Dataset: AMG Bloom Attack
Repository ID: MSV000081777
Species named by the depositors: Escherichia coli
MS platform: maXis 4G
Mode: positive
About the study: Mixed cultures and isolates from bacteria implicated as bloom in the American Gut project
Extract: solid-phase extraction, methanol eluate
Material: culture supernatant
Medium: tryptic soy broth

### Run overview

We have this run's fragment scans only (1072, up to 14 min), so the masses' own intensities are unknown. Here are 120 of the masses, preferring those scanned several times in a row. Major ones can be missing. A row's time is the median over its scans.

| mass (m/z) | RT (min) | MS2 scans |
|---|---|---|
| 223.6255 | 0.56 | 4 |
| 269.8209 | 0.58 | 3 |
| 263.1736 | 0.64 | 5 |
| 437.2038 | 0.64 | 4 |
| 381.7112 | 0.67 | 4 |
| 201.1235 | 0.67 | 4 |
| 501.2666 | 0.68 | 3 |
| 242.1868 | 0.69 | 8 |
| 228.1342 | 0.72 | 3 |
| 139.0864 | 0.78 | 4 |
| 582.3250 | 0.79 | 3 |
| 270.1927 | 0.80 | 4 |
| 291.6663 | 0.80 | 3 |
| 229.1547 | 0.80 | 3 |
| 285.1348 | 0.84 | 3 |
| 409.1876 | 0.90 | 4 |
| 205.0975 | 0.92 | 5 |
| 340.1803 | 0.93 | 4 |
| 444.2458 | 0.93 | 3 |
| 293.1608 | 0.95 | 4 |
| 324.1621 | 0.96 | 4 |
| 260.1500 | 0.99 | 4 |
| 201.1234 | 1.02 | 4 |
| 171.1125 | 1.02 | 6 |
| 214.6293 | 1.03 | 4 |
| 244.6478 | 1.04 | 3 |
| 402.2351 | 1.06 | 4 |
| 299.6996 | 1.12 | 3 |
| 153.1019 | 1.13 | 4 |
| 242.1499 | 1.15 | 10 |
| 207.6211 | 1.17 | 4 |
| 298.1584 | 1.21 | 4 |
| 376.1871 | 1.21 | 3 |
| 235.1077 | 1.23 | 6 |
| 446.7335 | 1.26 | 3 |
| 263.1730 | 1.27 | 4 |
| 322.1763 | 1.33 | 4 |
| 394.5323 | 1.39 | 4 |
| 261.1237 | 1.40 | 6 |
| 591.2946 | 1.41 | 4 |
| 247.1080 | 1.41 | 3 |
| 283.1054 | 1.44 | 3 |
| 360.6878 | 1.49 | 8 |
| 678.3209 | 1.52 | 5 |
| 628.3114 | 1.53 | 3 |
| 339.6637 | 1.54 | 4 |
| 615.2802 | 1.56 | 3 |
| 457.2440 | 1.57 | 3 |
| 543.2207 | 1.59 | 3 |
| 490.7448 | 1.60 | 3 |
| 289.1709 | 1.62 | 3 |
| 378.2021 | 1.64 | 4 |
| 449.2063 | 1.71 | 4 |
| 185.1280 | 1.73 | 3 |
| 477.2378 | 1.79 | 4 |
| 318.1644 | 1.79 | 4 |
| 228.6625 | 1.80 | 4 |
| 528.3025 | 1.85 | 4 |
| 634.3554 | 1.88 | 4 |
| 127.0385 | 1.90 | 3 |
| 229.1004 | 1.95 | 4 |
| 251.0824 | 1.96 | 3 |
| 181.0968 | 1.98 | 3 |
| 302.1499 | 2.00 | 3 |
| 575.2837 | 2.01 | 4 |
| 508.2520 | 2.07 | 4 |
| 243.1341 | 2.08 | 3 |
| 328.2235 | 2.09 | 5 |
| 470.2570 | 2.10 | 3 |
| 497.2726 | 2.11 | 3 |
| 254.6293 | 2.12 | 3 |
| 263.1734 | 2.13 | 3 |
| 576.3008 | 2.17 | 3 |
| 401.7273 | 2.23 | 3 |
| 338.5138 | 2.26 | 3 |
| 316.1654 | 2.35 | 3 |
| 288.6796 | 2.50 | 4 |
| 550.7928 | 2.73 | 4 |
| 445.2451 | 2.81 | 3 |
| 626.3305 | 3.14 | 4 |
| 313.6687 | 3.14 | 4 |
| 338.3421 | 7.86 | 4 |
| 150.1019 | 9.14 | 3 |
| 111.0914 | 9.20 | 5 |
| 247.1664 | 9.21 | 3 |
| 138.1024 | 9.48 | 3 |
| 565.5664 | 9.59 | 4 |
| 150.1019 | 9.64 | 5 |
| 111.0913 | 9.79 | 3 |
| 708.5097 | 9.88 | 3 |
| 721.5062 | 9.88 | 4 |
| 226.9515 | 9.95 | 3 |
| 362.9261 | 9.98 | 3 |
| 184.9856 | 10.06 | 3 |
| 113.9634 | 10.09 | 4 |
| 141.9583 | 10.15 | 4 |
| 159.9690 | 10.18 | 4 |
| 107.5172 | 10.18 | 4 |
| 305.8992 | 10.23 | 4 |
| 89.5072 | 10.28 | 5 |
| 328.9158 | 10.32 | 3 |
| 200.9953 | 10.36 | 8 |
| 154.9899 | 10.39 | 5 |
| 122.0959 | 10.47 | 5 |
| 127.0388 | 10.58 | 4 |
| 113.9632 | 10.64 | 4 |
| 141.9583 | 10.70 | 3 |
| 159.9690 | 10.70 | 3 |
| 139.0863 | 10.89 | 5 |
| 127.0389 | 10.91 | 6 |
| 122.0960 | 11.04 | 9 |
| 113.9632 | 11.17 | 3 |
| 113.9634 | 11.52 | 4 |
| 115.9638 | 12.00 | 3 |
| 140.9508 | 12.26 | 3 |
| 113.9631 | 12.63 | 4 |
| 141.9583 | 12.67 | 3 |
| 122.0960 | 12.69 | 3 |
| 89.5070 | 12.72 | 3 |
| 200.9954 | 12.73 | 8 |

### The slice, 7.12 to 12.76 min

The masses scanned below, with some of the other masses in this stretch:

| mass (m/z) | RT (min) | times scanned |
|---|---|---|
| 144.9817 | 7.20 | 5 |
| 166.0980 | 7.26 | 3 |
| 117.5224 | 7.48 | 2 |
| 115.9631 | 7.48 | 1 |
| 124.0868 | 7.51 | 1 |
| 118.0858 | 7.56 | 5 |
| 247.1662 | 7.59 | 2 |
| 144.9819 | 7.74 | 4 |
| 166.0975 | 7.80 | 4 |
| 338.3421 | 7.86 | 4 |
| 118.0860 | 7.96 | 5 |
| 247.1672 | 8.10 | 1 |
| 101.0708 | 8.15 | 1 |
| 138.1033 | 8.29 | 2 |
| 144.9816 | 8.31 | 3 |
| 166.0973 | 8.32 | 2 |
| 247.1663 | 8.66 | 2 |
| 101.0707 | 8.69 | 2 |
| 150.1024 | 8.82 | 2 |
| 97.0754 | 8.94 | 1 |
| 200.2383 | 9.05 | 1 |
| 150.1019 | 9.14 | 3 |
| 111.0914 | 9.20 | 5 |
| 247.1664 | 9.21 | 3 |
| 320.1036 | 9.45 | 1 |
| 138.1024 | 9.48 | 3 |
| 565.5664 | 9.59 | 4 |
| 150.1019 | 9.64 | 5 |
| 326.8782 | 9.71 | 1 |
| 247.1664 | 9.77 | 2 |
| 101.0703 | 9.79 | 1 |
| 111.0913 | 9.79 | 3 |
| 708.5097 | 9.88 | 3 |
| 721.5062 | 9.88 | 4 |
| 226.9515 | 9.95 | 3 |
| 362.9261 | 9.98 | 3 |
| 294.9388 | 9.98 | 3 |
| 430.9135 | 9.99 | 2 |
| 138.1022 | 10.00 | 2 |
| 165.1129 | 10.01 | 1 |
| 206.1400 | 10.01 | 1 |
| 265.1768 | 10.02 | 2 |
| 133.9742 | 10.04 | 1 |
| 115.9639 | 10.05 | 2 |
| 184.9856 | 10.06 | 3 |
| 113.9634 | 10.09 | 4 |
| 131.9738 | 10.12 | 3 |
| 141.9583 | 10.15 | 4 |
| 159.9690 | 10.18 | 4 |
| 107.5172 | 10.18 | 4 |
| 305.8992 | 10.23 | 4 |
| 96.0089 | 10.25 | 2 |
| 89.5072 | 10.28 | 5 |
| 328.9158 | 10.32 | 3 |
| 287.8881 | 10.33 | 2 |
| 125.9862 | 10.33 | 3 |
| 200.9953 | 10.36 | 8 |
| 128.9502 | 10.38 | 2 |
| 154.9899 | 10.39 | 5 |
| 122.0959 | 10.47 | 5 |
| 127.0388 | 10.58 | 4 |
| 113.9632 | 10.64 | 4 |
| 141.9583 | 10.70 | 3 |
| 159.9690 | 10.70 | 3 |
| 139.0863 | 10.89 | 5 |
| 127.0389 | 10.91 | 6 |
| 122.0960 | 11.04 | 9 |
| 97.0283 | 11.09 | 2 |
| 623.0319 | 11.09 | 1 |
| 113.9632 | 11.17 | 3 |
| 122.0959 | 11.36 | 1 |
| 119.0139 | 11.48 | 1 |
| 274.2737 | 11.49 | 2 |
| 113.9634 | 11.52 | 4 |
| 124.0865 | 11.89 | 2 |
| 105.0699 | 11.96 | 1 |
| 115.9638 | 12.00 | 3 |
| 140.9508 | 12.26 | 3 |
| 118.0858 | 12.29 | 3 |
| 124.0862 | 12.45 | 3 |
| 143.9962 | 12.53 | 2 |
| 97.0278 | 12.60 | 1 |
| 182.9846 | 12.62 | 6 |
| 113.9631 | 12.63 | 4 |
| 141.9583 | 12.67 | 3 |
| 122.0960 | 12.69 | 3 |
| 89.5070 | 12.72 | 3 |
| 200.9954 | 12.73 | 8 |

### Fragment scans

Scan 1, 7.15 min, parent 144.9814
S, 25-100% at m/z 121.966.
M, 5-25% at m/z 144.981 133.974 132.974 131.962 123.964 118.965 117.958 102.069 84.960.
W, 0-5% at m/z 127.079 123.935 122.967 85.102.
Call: Reads as inorganic or metal-containing ion.

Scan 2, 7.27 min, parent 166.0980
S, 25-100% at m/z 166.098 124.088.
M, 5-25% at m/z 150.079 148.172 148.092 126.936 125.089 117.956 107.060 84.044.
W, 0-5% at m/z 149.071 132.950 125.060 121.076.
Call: Ion C8H12N3O+, likely [M+H]+ of C8H11N3O; structure open.

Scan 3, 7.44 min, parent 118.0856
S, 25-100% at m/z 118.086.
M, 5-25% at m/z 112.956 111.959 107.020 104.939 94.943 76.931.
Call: Ion formula probably C5H12NO2+. A better scan would help confirm this.

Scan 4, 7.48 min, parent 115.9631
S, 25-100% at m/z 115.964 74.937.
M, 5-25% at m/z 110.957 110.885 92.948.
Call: Reads as inorganic or metal-containing ion. A better scan would help confirm this.

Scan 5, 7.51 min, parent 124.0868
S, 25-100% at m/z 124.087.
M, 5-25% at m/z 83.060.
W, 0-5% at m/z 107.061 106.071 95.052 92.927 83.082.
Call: Composition C6H10N3+; not identified further.
Fragment ions:
m/z 83.060 C4H7N2+
m/z 107.061 C6H7N2+
m/z 124.087 C6H10N3+ (precursor)

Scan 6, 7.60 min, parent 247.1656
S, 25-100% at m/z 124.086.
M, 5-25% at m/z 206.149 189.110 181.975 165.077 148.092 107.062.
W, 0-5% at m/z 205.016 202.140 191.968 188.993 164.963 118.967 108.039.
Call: Ion formula probably C11H23N2O4+. Much of the strong signal is not assigned to this ion.

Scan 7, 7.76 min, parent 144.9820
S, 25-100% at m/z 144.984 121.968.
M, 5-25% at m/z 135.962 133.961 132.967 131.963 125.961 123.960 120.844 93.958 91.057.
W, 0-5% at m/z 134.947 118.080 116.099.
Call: Reads as inorganic or metal-containing ion.

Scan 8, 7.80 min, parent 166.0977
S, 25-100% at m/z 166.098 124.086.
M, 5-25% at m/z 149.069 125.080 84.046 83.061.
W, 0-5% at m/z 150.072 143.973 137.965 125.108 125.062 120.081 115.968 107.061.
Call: Ion C8H12N3O+, likely [M+H]+ of C8H11N3O; structure open. A better scan would help confirm this.
Fragment ions:
m/z 83.061 C4H7N2+
m/z 107.061 C6H7N2+
m/z 124.086 C6H10N3+
m/z 149.069 C8H9N2O+
m/z 166.098 C8H12N3O+ (precursor)
Structure candidates for C8H11N3O [M+H]+, most likely first:
N-(2,5-dimethylpyrimidin-4-yl)acetamide, CC(=O)Nc1nc(C)ncc1C (in silico) (8%)
CC(=O)Nc1cnc(C)nc1C (in silico) (4%)
CC(=O)Nc1nc(C)cnc1C (in silico) (3%)
none of these (85%)

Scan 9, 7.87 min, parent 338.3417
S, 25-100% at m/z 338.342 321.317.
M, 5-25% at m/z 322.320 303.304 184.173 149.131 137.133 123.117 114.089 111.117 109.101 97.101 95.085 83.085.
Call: Ion C22H44NO+, likely [M+H]+ of C22H43NO; structure open. Class: Fatty Acyls.
Fragment ions:
m/z 83.085 C6H11+
m/z 95.085 C7H11+
m/z 97.101 C7H13+
m/z 109.101 C8H13+
m/z 111.117 C8H15+
m/z 114.089 C6H12NO+
m/z 123.117 C9H15+
m/z 137.133 C10H17+
m/z 149.131 C11H17+
m/z 303.304 C22H39+
m/z 321.317 C22H41O+
m/z 338.342 C22H44NO+ (precursor)

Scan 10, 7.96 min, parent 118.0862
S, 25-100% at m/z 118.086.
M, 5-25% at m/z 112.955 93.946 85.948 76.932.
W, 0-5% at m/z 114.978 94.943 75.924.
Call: Ion formula probably C5H12NO2+. A better scan would help confirm this.

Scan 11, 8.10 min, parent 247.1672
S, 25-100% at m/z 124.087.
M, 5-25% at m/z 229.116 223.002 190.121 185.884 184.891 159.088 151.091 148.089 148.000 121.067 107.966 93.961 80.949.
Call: Ion formula probably C12H19N6+.
Fragment ions:
m/z 124.087 C6H10N3+

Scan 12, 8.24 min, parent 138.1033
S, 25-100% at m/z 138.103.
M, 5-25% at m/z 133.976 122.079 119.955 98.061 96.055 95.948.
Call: Ion formula probably C7H12N3+.

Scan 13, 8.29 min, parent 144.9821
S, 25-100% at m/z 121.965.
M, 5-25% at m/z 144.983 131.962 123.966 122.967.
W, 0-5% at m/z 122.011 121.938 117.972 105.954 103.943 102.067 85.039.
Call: Reads as inorganic or metal-containing ion.

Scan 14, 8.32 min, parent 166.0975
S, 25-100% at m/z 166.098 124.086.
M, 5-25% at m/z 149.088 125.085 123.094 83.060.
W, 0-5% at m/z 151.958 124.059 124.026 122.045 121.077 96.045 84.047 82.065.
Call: Ion C8H12N3O+, likely [M+H]+ of C8H11N3O; structure open. A better scan would help confirm this.
Fragment ions:
m/z 82.065 C5H8N+
m/z 83.060 C4H7N2+
m/z 96.045 C5H6NO+
m/z 121.077 C7H9N2+
m/z 124.086 C6H10N3+
m/z 166.098 C8H12N3O+ (precursor)
Structure candidates for C8H11N3O [M+H]+, most likely first:
N-(2,5-dimethylpyrimidin-4-yl)acetamide, CC(=O)Nc1nc(C)ncc1C (in silico) (8%)
CC(=O)Nc1cnc(C)nc1C (in silico) (4%)
CC(=O)Nc1nc(C)cnc1C (in silico) (3%)
none of these (85%)

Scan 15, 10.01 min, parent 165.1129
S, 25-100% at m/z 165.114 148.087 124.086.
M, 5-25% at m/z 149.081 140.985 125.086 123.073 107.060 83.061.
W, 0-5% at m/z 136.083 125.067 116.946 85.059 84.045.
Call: Composition C8H13N4+; not identified further.
Fragment ions:
m/z 83.061 C4H7N2+
m/z 107.060 C6H7N2+
m/z 124.086 C6H10N3+
m/z 148.087 C8H10N3+
m/z 149.081 C7H9N4+
m/z 165.114 C8H13N4+ (precursor)

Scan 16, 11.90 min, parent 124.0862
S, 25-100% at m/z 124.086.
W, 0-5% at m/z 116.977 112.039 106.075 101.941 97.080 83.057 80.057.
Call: Ion formula probably C6H10N3+. A better scan would help confirm this.

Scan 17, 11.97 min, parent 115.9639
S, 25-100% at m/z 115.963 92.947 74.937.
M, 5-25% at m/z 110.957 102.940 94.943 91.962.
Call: Reads as inorganic or metal-containing ion.

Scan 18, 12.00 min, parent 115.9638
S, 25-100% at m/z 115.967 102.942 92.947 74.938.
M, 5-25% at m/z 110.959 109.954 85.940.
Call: Reads as inorganic or metal-containing ion.

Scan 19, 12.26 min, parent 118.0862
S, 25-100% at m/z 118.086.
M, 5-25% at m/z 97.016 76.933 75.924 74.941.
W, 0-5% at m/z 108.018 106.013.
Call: Ion formula probably C5H12NO2+.

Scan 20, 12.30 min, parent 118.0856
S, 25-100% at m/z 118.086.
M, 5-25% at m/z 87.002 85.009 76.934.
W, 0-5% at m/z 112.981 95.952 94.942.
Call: Composition C5H12NO2+; not identified further. A better scan would help confirm this.

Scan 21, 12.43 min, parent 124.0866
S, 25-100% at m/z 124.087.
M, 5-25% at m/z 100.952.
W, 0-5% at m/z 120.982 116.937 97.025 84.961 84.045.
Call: Ion formula probably C6H10N3+. A better scan would help confirm this.

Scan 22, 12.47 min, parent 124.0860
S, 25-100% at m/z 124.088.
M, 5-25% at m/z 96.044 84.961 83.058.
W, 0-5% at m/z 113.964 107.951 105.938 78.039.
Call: Ion formula probably C6H10N3+. A better scan would help confirm this.

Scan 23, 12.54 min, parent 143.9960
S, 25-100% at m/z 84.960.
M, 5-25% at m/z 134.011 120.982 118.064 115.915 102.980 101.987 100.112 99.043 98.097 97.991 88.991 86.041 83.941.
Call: Reads as inorganic or metal-containing ion.

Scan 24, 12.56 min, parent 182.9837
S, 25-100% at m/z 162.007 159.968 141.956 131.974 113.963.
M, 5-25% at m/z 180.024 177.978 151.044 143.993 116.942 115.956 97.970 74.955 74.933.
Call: Reads as inorganic or metal-containing ion. A better scan would help confirm this.

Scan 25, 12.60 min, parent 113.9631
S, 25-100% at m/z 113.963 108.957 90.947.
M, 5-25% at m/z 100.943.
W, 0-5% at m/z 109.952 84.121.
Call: Reads as inorganic or metal-containing ion.

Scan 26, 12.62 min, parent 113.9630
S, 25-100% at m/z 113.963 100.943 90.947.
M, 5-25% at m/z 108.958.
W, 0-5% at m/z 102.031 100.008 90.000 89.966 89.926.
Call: Reads as iron adduct ion (FeC2H4NO+). A better scan would help confirm this.

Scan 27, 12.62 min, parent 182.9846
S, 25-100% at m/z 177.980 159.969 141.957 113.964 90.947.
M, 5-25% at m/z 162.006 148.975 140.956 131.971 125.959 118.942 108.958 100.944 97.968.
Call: Reads as inorganic or metal-containing ion.

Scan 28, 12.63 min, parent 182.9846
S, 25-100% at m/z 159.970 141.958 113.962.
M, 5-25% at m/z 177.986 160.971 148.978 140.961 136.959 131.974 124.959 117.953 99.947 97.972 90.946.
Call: Reads as inorganic or metal-containing ion.

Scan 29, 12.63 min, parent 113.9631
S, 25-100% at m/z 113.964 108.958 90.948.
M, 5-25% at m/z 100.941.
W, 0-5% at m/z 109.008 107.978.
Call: Reads as inorganic or metal-containing ion.

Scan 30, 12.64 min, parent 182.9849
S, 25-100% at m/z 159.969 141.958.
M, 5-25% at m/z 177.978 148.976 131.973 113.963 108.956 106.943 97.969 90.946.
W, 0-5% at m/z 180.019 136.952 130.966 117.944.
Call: Reads as inorganic or metal-containing ion. A better scan would help confirm this.

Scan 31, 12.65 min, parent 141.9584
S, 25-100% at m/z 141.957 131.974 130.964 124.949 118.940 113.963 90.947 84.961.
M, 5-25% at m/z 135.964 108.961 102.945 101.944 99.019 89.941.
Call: Reads as inorganic or metal-containing ion. A better scan would help confirm this.

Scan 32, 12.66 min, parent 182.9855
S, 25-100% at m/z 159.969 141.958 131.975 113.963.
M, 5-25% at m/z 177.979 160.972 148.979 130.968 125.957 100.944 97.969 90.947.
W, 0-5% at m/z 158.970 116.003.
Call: Reads as inorganic or metal-containing ion.

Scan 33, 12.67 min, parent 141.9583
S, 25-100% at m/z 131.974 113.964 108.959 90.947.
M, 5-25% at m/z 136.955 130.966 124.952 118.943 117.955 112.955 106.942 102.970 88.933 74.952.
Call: Reads as inorganic or metal-containing ion. A better scan would help confirm this.

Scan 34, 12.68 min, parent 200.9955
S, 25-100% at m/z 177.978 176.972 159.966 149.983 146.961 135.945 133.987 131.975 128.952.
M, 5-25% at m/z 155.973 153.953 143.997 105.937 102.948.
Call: Reads as inorganic or metal-containing ion. A better scan would help confirm this.

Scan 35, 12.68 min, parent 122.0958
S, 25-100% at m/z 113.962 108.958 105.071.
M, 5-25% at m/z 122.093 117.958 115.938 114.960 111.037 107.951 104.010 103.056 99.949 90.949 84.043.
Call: Composition C8H12N+; not identified further. Much of the strong signal is not assigned to this ion.

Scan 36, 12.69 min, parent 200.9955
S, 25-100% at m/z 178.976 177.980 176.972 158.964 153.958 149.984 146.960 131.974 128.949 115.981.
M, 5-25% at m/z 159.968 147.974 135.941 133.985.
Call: Reads as inorganic or metal-containing ion.

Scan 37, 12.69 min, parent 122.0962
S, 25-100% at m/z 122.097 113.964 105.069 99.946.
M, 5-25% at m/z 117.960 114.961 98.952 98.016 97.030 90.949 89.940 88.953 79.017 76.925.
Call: Composition C8H12N+; not identified further.

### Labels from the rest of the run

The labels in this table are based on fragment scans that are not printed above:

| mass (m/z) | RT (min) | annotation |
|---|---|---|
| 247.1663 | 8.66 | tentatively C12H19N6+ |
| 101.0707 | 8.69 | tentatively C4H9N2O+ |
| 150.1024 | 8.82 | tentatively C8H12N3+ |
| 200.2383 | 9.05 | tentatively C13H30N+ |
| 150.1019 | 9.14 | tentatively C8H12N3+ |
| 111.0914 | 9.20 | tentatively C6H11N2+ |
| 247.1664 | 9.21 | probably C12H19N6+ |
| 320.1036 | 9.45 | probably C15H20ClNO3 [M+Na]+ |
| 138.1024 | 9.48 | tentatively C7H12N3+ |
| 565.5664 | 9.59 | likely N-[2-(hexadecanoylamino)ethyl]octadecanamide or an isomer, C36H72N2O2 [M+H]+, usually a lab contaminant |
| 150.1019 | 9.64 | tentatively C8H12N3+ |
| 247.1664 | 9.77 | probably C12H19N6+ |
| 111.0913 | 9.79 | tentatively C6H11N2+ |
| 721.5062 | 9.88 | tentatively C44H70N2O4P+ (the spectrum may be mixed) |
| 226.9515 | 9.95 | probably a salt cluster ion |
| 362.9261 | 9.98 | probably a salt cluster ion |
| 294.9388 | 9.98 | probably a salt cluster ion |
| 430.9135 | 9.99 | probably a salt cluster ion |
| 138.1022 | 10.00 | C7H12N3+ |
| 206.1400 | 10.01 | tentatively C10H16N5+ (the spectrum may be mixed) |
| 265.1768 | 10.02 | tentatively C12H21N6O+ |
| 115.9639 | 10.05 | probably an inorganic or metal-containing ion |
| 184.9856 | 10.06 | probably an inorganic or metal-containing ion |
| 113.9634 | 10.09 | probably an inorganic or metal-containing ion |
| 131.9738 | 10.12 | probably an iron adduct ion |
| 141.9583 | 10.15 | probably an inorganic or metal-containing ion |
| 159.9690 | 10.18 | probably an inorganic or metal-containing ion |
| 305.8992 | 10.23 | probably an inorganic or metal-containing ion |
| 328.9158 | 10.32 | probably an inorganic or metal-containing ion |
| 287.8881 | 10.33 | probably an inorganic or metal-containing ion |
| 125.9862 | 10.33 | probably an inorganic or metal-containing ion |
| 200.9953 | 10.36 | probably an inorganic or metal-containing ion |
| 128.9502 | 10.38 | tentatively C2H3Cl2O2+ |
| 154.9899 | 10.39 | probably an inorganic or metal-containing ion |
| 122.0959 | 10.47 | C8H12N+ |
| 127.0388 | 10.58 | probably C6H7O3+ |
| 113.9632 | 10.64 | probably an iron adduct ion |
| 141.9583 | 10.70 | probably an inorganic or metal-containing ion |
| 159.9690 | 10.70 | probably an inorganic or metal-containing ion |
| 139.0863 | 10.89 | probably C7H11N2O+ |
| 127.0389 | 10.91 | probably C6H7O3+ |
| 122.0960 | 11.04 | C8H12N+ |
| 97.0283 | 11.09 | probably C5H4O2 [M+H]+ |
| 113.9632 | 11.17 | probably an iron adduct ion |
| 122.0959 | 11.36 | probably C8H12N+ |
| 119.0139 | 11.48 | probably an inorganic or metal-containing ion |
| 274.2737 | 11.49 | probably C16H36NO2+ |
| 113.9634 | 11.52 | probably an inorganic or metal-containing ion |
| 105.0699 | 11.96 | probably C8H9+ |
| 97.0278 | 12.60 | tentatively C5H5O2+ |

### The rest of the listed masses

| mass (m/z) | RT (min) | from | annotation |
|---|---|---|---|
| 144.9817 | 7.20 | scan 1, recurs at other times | probably an inorganic or metal-containing ion (perhaps background, or a peak's tail) |
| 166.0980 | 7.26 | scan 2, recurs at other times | probably C8H11N3O [M+H]+ (perhaps background, or a peak's tail) |
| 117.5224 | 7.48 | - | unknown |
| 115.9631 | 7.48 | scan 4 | probably an inorganic or metal-containing ion |
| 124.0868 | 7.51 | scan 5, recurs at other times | C6H10N3+ (perhaps background, or a peak's tail) |
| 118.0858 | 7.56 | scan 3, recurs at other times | tentatively C5H12NO2+ (perhaps background, or a peak's tail) |
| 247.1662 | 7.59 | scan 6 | tentatively C11H23N2O4+ (the spectrum may be mixed) |
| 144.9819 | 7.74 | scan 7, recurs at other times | probably an inorganic or metal-containing ion (perhaps background, or a peak's tail) |
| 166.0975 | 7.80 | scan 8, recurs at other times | probably C8H11N3O [M+H]+ (perhaps background, or a peak's tail) |
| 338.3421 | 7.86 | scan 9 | probably C22H43NO [M+H]+ |
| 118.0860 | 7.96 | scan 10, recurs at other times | tentatively C5H12NO2+ (perhaps background, or a peak's tail) |
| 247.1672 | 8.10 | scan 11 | tentatively C12H19N6+ |
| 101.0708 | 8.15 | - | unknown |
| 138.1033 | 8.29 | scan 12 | tentatively C7H12N3+ |
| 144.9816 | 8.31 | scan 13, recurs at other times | probably an inorganic or metal-containing ion (perhaps background, or a peak's tail) |
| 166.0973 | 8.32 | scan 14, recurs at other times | probably C8H11N3O [M+H]+ (perhaps background, or a peak's tail) |
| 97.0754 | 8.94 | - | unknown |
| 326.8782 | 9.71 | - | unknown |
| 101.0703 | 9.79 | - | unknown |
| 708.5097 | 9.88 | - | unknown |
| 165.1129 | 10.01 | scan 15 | C8H13N4+ |
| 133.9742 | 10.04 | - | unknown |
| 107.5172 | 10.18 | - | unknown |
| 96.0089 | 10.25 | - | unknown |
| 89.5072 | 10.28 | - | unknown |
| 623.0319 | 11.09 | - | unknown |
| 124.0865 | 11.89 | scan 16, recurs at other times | tentatively C6H10N3+ (perhaps background, or a peak's tail) |
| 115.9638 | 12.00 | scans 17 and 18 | probably an inorganic or metal-containing ion |
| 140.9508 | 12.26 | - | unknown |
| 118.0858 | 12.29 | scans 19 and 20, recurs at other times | tentatively C5H12NO2+ (perhaps background, or a peak's tail) |
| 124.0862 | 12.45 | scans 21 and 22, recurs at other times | tentatively C6H10N3+ (perhaps background, or a peak's tail) |
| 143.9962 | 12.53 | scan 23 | probably an inorganic or metal-containing ion |
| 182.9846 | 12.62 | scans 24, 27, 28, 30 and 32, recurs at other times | probably an inorganic or metal-containing ion (perhaps background, or a peak's tail) |
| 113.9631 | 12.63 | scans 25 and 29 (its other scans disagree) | probably an inorganic or metal-containing ion |
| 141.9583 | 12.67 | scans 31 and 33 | probably an inorganic or metal-containing ion |
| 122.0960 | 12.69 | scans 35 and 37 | probably C8H12N+ (the spectrum may be mixed) |
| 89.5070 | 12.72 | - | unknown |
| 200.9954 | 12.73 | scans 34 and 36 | probably an inorganic or metal-containing ion |